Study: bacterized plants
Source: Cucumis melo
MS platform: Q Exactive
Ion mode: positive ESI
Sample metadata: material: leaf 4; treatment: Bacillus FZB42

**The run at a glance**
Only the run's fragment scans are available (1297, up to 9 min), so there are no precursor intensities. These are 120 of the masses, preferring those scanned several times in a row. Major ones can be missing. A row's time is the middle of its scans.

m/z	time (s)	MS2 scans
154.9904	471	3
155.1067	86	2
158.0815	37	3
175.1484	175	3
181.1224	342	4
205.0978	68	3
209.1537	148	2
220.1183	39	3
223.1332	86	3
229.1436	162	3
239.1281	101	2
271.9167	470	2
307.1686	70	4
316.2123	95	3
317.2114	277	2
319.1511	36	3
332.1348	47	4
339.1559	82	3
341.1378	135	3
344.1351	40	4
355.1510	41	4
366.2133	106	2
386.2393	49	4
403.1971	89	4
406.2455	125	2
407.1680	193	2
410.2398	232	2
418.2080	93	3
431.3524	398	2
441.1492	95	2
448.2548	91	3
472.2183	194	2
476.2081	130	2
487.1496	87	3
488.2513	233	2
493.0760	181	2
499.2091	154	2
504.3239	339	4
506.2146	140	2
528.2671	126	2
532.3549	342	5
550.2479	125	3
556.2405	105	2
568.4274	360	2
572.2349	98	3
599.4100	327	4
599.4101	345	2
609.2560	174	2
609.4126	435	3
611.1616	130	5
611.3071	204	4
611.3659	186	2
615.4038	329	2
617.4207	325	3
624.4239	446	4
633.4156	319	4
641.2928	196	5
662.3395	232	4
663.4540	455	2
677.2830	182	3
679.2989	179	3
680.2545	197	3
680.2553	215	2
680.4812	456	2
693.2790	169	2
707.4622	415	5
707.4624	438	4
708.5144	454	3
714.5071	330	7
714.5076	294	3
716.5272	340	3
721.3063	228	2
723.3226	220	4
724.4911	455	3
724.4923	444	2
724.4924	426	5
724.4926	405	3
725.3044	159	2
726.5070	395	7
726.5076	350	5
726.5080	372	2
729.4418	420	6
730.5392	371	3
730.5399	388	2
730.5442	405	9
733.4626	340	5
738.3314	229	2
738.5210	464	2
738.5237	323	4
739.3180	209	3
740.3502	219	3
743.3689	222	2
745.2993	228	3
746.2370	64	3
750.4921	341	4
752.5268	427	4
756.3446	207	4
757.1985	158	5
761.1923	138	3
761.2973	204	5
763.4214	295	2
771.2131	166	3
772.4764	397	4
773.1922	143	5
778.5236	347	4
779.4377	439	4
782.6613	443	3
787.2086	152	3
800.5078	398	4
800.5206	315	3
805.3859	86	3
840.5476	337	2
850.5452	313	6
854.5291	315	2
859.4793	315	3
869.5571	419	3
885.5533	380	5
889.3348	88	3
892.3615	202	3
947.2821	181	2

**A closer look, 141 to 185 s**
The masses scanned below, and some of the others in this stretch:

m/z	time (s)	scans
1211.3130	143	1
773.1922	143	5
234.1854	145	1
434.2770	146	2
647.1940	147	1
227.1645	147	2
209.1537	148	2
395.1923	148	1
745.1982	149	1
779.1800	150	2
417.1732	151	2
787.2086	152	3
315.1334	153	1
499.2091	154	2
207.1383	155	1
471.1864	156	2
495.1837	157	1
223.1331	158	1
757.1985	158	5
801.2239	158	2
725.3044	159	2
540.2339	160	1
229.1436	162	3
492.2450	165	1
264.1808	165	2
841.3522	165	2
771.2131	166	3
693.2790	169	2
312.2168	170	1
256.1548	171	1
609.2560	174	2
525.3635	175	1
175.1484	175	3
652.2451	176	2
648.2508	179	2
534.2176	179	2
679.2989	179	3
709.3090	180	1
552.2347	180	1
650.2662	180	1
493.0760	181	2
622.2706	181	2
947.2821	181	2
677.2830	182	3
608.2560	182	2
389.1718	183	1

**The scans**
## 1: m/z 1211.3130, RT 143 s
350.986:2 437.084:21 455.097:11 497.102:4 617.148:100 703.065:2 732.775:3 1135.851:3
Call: Ion formula C54H60NaO30+; adduct and structure open. Another ion of the same compound would help confirm this. Some main peaks are unassigned, so the spectrum may be mixed.

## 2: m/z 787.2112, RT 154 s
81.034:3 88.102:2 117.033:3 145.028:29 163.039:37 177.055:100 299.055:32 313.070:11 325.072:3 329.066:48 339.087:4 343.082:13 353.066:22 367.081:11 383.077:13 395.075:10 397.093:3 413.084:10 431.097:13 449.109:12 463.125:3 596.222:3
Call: Likely formula C37H38O19 ([M+H]+, ion C37H39O19+). Estimated probability 0.98. Likely class: Flavonoids.
Chance of each structure for C37H38O19 [M+H]+: COc1cc(C=CC(=O)OCC2OC(OC3C(c4c(O)cc5oc(-c6ccc(O)c(O)c6)cc(=O)c5c4O)OC(CO)C(O)C3O)C(O)C(O)C2O)ccc1O 16%; 7-O-(6-feruoylglucosyl)isoorientin, COc1cc(C=CC(=O)OCC2OC(Oc3cc4oc(-c5ccc(O)c(O)c5)cc(=O)c4c(O)c3C3OC(CO)C(O)C(O)C3O)C(O)C(O)C2O)ccc1O 8%; other 76%
Peak assignments: 449.109 C21H21O11+; 431.097 C21H19O10+; 395.075 C21H15O8+; 383.077 C20H15O8+; 367.081 C20H15O7+; 353.066 C19H13O7+; 343.082 C18H15O7+; 329.066 C17H13O7+; 313.070 C17H13O6+; 299.055 C16H11O6+; 177.055 C10H9O3+; 163.039 C9H7O3+; 145.028 C9H5O2+

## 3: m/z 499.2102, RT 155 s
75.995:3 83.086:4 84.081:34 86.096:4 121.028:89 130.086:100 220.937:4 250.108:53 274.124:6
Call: Ion formula C26H31N2O8+; adduct and structure open. Estimated probability 0.96.
Peak assignments: 274.124 C19H16NO+; 250.108 C13H16NO4+; 130.086 C6H12NO2+; 121.028 C7H5O2+; 84.081 C5H10N+; 83.086 C6H11+

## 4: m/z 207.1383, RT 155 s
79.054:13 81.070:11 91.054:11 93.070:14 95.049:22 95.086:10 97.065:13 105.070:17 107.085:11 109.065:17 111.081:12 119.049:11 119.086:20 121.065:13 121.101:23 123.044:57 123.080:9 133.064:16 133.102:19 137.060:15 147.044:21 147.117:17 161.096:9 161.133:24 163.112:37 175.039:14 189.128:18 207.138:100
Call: Ion formula C13H19O2+; adduct and structure open. Estimated probability 1.00.
Peak assignments: 207.138 C13H19O2+ (precursor); 189.128 C13H17O+ (loss of H2O); 163.112 C11H15O+ (loss of C2H4O); 161.133 C12H17+ (loss of CH2O2); 161.096 C11H13O+ (loss of C2H6O); 147.117 C11H15+ (loss of C2H4O2); 137.060 C8H9O2+ (loss of C5H10); 133.102 C10H13+ (loss of C3H6O2); 133.064 C9H9O+ (loss of C4H10O); 123.080 C8H11O+ (loss of C5H8O); 123.044 C7H7O2+ (loss of C6H12); 121.101 C9H13+ (loss of C4H6O2); 121.065 C8H9O+ (loss of C5H10O); 119.086 C9H11+ (loss of C4H8O2); 119.049 C8H7O+ (loss of C5H12O); 111.081 C7H11O+ (loss of C6H8O); 109.065 C7H9O+ (loss of C6H10O); 107.085 C8H11+; 105.070 C8H9+; 97.065 C6H9O+; 95.086 C7H11+; 95.049 C6H7O+; 93.070 C7H9+; 91.054 C7H7+; 81.070 C6H9+; 79.054 C6H7+

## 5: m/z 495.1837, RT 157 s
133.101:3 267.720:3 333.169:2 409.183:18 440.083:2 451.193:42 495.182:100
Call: Tentative composition C22H32NaO11+. Estimated probability 0.83.
Peak assignments: 495.182 C22H32NaO11+ (precursor); 451.193 C21H32NaO9+ (loss of CO2); 409.183 C19H30NaO8+ (loss of C3H2O3); 133.101 C10H13+

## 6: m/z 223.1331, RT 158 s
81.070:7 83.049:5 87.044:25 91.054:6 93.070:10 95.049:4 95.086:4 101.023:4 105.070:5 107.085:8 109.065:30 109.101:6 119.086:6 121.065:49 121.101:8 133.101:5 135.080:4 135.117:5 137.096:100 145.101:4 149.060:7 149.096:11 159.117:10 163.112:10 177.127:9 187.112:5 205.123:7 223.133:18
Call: Ion formula C13H19O3+; adduct and structure open. Estimated probability 1.00.
Peak assignments: 223.133 C13H19O3+ (precursor); 205.123 C13H17O2+ (loss of H2O); 187.112 C13H15O+ (loss of 2 H2O); 177.127 C12H17O+ (loss of CH2O2); 163.112 C11H15O+ (loss of C2H4O2); 159.117 C12H15+ (loss of CH2O2 + H2O); 149.096 C10H13O+ (loss of C3H6O2); 149.060 C9H9O2+ (loss of C4H10O); 137.096 C9H13O+ (loss of C4H6O2); 135.117 C10H15+ (loss of C3H4O3); 135.080 C9H11O+ (loss of C4H8O2); 133.101 C10H13+ (loss of C3H6O3); 121.101 C9H13+; 121.065 C8H9O+; 119.086 C9H11+; 109.101 C8H13+; 109.065 C7H9O+; 107.085 C8H11+; 105.070 C8H9+; 95.086 C7H11+; 95.049 C6H7O+; 93.070 C7H9+; 91.054 C7H7+; 87.044 C4H7O2+; 83.049 C5H7O+; 81.070 C6H9+

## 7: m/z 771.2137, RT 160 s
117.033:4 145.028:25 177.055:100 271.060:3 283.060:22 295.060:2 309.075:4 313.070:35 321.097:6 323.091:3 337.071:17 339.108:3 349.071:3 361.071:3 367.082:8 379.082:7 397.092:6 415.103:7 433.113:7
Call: Ion formula C37H39O18+; adduct and structure open. Estimated probability 1.00.
Peak assignments: 433.113 C21H21O10+; 415.103 C21H19O9+; 397.092 C21H17O8+; 379.082 C21H15O7+; 367.082 C20H15O7+; 337.071 C19H13O6+; 321.097 C16H17O7+; 313.070 C17H13O6+; 283.060 C16H11O5+; 177.055 C10H9O3+; 145.028 C9H5O2+

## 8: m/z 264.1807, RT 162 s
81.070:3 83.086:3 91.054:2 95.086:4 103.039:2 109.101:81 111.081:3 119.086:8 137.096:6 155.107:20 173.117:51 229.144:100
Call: A weak lead: MG 9:1;O, C12H22O5, [M+NH4]+. Estimated probability 0.57.
Peak assignments: 229.144 C12H21O4+ (loss of H2O + NH3); 173.117 C9H17O3+ (loss of C3H9NO2); 155.107 C9H15O2+; 137.096 C9H13O+; 119.086 C9H11+; 109.101 C8H13+; 95.086 C7H11+

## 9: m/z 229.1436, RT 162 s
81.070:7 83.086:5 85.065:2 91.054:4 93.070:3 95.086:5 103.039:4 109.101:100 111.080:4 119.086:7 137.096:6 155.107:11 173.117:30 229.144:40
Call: Elutes with scan 8, and together they fit one molecule, C12H22O5, as [M+NH4]+ there and [M+H-H2O]+ here. So this ion is probably C12H21O4+.
Peak assignments: 229.144 C12H21O4+ (precursor); 173.117 C9H17O3+ (loss of C3H4O); 155.107 C9H15O2+ (loss of C3H6O2); 137.096 C9H13O+ (loss of C3H8O3); 119.086 C9H11+; 109.101 C8H13+; 103.039 C4H7O3+; 95.086 C7H11+; 91.054 C7H7+; 83.086 C6H11+; 81.070 C6H9+

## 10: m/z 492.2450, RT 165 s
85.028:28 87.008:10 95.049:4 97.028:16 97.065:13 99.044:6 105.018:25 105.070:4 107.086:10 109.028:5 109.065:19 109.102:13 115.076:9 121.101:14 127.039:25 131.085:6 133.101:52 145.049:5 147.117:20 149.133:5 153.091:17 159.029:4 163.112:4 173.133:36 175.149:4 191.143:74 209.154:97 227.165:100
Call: Likely formula C22H34O11 ([M+NH4]+, ion C22H38NO11+). Estimated probability 0.99.
Peak assignments: 227.165 C13H23O3+; 209.154 C13H21O2+; 191.143 C13H19O+; 173.133 C13H17+; 163.112 C11H15O+; 159.029 C6H7O5+; 153.091 C9H13O2+; 149.133 C11H17+; 147.117 C11H15+; 145.049 C6H9O4+; 133.101 C10H13+; 131.085 C10H11+; 127.039 C6H7O3+; 121.101 C9H13+; 115.076 C6H11O2+; 109.102 C8H13+; 109.065 C7H9O+; 109.028 C6H5O2+; 107.086 C8H11+; 105.018 C3H5O4+; 99.044 C5H7O2+; 97.065 C6H9O+; 97.028 C5H5O2+; 95.049 C6H7O+; 87.008 C3H3O3+; 85.028 C4H5O2+

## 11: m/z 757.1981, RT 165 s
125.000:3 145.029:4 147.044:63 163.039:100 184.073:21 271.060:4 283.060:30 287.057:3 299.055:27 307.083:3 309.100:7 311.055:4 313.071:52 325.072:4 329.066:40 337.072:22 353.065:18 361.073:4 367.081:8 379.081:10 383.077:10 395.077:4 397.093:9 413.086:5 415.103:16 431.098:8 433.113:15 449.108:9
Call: Likely formula C36H36O18 ([M+H]+, ion C36H37O18+). Estimated probability 0.97.
Peak assignments: 449.108 C21H21O11+; 433.113 C21H21O10+; 431.098 C21H19O10+; 415.103 C21H19O9+; 413.086 C21H17O9+; 397.093 C21H17O8+; 395.077 C21H15O8+; 383.077 C20H15O8+; 379.081 C21H15O7+; 367.081 C20H15O7+; 353.065 C19H13O7+; 337.072 C19H13O6+; 329.066 C17H13O7+; 325.072 C18H13O6+; 313.071 C17H13O6+; 299.055 C16H11O6+; 283.060 C16H11O5+; 163.039 C9H7O3+; 147.044 C9H7O2+; 145.029 C9H5O2+

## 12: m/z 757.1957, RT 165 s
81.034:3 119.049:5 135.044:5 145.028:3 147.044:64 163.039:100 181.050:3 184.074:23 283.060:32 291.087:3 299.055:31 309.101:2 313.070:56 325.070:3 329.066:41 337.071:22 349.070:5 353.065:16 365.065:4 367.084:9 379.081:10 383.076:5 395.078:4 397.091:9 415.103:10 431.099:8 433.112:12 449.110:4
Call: Likely formula C36H36O18 ([M+H]+, ion C36H37O18+). Estimated probability 0.97.
Peak assignments: 433.112 C21H21O10+; 431.099 C21H19O10+; 415.103 C21H19O9+; 397.091 C21H17O8+; 395.078 C21H15O8+; 383.076 C20H15O8+; 379.081 C21H15O7+; 367.084 C20H15O7+; 353.065 C19H13O7+; 349.070 C20H13O6+; 337.071 C19H13O6+; 329.066 C17H13O7+; 313.070 C17H13O6+; 299.055 C16H11O6+; 283.060 C16H11O5+; 163.039 C9H7O3+; 147.044 C9H7O2+; 135.044 C8H7O2+; 119.049 C8H7O+

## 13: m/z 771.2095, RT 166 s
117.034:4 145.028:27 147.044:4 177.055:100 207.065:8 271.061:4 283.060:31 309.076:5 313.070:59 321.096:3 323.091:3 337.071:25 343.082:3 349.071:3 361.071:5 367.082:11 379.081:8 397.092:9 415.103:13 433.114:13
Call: Ion formula C37H39O18+; adduct and structure open. Estimated probability 1.00.
Peak assignments: 433.114 C21H21O10+; 415.103 C21H19O9+; 397.092 C21H17O8+; 379.081 C21H15O7+; 367.082 C20H15O7+; 361.071 C21H13O6+; 337.071 C19H13O6+; 313.070 C17H13O6+; 309.076 C18H13O5+; 283.060 C16H11O5+; 271.061 C15H11O5+; 207.065 C11H11O4+; 177.055 C10H9O3+; 145.028 C9H5O2+

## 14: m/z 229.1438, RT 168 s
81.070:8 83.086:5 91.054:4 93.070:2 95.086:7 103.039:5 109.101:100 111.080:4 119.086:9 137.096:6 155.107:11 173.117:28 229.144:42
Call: Elutes with scan 8, and together they fit one molecule, C12H22O5, as [M+NH4]+ there and [M+H-H2O]+ here. The ion is then C12H21O4+.
Peak assignments: 229.144 C12H21O4+ (precursor); 173.117 C9H17O3+ (loss of C3H4O); 155.107 C9H15O2+ (loss of C3H6O2); 137.096 C9H13O+ (loss of C3H8O3); 119.086 C9H11+; 111.080 C7H11O+; 109.101 C8H13+; 103.039 C4H7O3+; 95.086 C7H11+; 83.086 C6H11+; 81.070 C6H9+

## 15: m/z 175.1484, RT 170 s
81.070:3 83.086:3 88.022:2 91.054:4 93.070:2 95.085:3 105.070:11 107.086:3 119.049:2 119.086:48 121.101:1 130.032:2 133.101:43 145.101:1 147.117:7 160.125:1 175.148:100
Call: Ion formula C13H19+; adduct and structure open. May be an in-source fragment. Estimated probability 1.00.
Peak assignments: 175.148 C13H19+ (precursor); 147.117 C11H15+ (loss of C2H4); 133.101 C10H13+ (loss of C3H6); 119.086 C9H11+ (loss of C4H8); 107.086 C8H11+ (loss of C5H8); 105.070 C8H9+ (loss of C5H10); 95.085 C7H11+ (loss of C6H8); 91.054 C7H7+ (loss of C6H12); 83.086 C6H11+ (loss of C7H8); 81.070 C6H9+ (loss of C7H10)

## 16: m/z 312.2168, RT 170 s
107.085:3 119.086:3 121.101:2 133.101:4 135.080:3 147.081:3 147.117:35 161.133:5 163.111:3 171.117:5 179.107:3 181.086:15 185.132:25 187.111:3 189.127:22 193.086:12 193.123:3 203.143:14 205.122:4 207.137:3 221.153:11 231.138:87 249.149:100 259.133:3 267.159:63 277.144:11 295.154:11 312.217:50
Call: Tentative composition C17H30NO4+. A better scan would help confirm this. Estimated probability 0.65.
Peak assignments: 312.217 C17H30NO4+ (precursor); 267.159 C15H23O4+ (loss of C2H7N); 249.149 C15H21O3+; 231.138 C15H19O2+; 221.153 C14H21O2+ (loss of C3H9NO2); 203.143 C14H19O+; 185.132 C14H17+; 181.086 C10H13O3+; 171.117 C13H15+; 161.133 C12H17+; 147.117 C11H15+

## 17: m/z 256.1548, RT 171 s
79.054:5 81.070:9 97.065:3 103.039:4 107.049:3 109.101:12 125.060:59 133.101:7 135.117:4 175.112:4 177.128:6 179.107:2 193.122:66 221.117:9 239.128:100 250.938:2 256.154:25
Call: Ion formula C13H22NO4+; adduct and structure open. Estimated probability 0.99.
Peak assignments: 256.154 C13H22NO4+ (precursor); 239.128 C13H19O4+ (loss of NH3); 221.117 C13H17O3+ (loss of H2O + NH3); 193.122 C12H17O2+ (loss of CH5NO2); 177.128 C12H17O+ (loss of CH5NO3); 175.112 C12H15O+; 133.101 C10H13+; 125.060 C7H9O2+; 109.101 C8H13+; 81.070 C6H9+; 79.054 C6H7+

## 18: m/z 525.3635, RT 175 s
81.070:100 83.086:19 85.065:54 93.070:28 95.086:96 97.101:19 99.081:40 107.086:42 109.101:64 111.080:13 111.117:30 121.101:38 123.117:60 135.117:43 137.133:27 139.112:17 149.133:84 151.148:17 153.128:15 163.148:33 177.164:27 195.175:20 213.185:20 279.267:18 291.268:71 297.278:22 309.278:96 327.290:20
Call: Small ions: 163.148 C12H19+, 151.148 C11H19+, 149.133 C11H17+, 137.133 C10H17+, 135.117 C10H15+, 123.117 C9H15+, 121.101 C9H13+, 111.117 C8H15+, 109.101 C8H13+, 107.086 C8H11+, 97.101 C7H13+, 95.086 C7H11+, 93.070 C7H9+, 83.086 C6H11+, 81.070 C6H9+.

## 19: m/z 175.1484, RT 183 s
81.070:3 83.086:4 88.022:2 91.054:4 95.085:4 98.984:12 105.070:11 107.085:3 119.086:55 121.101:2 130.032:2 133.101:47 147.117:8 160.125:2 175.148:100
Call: Ion formula C13H19+; adduct and structure open. Estimated probability 1.00.
Chance of each structure for C13H20O [M+H-H2O]+: 2,5,5-trimethyl-1,3,6,7-tetrahydronaphthalen-2-ol, CC1(O)CC=C2C(=CCCC2(C)C)C1 12%; CC1=CC2=CC(O)CC(C)(C)C2CC1 (in silico) 3%; other 85%
Peak assignments: 175.148 C13H19+ (precursor); 147.117 C11H15+ (loss of C2H4); 133.101 C10H13+ (loss of C3H6); 119.086 C9H11+ (loss of C4H8); 107.085 C8H11+ (loss of C5H8); 105.070 C8H9+ (loss of C5H10); 95.085 C7H11+ (loss of C6H8); 91.054 C7H7+ (loss of C6H12); 83.086 C6H11+ (loss of C7H8); 81.070 C6H9+ (loss of C7H10)

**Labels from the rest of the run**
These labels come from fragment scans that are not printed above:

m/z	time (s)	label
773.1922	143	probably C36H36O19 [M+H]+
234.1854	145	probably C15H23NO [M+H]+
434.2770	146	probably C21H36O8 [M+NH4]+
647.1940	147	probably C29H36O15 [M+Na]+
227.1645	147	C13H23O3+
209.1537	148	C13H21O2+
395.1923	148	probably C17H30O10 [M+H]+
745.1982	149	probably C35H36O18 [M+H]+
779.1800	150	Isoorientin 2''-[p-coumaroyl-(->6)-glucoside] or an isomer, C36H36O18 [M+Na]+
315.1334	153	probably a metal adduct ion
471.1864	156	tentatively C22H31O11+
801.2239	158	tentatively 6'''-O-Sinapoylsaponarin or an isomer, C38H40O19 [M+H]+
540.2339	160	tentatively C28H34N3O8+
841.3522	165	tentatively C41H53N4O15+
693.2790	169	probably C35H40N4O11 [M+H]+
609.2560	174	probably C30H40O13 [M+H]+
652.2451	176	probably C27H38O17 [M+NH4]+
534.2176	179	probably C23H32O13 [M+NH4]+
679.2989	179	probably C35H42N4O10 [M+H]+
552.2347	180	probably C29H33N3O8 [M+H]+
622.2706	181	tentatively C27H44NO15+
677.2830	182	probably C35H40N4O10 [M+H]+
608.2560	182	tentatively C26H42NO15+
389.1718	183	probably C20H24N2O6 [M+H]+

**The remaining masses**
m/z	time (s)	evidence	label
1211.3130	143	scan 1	probably C54H60NaO30+ (the spectrum may be mixed)
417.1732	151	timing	probably [M+Na]+ of the molecule that gives 395.1923 (C17H30O10)
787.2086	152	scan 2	probably C37H38O19 [M+H]+
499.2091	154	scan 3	C26H31N2O8+
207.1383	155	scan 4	C13H19O2+
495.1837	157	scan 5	tentatively C22H32NaO11+
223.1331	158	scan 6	C13H19O3+
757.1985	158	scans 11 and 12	probably C36H36O18 [M+H]+
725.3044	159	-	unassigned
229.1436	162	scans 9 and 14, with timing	probably [M+H-H2O]+ of the molecule that gives 264.1808 (tentatively MG 9:1;O)
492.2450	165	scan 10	probably C22H34O11 [M+NH4]+
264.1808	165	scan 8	tentatively MG 9:1;O, C12H22O5 [M+NH4]+
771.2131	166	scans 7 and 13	C37H39O18+
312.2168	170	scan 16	tentatively C17H30NO4+
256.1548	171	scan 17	C13H22NO4+
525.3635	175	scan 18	unassigned
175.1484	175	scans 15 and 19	C13H19+
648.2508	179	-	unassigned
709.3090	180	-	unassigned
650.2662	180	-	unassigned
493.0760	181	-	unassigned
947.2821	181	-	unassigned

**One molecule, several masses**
- At 148 s, 2 masses probably come from one molecule, C17H30O10: 395.1923 [M+H]+ and 417.1732 [M+Na]+.
- At 165 s, 2 masses probably come from one molecule, tentatively MG 9:1;O (C12H22O5): 264.1808 [M+NH4]+ and 229.1436 [M+H-H2O]+.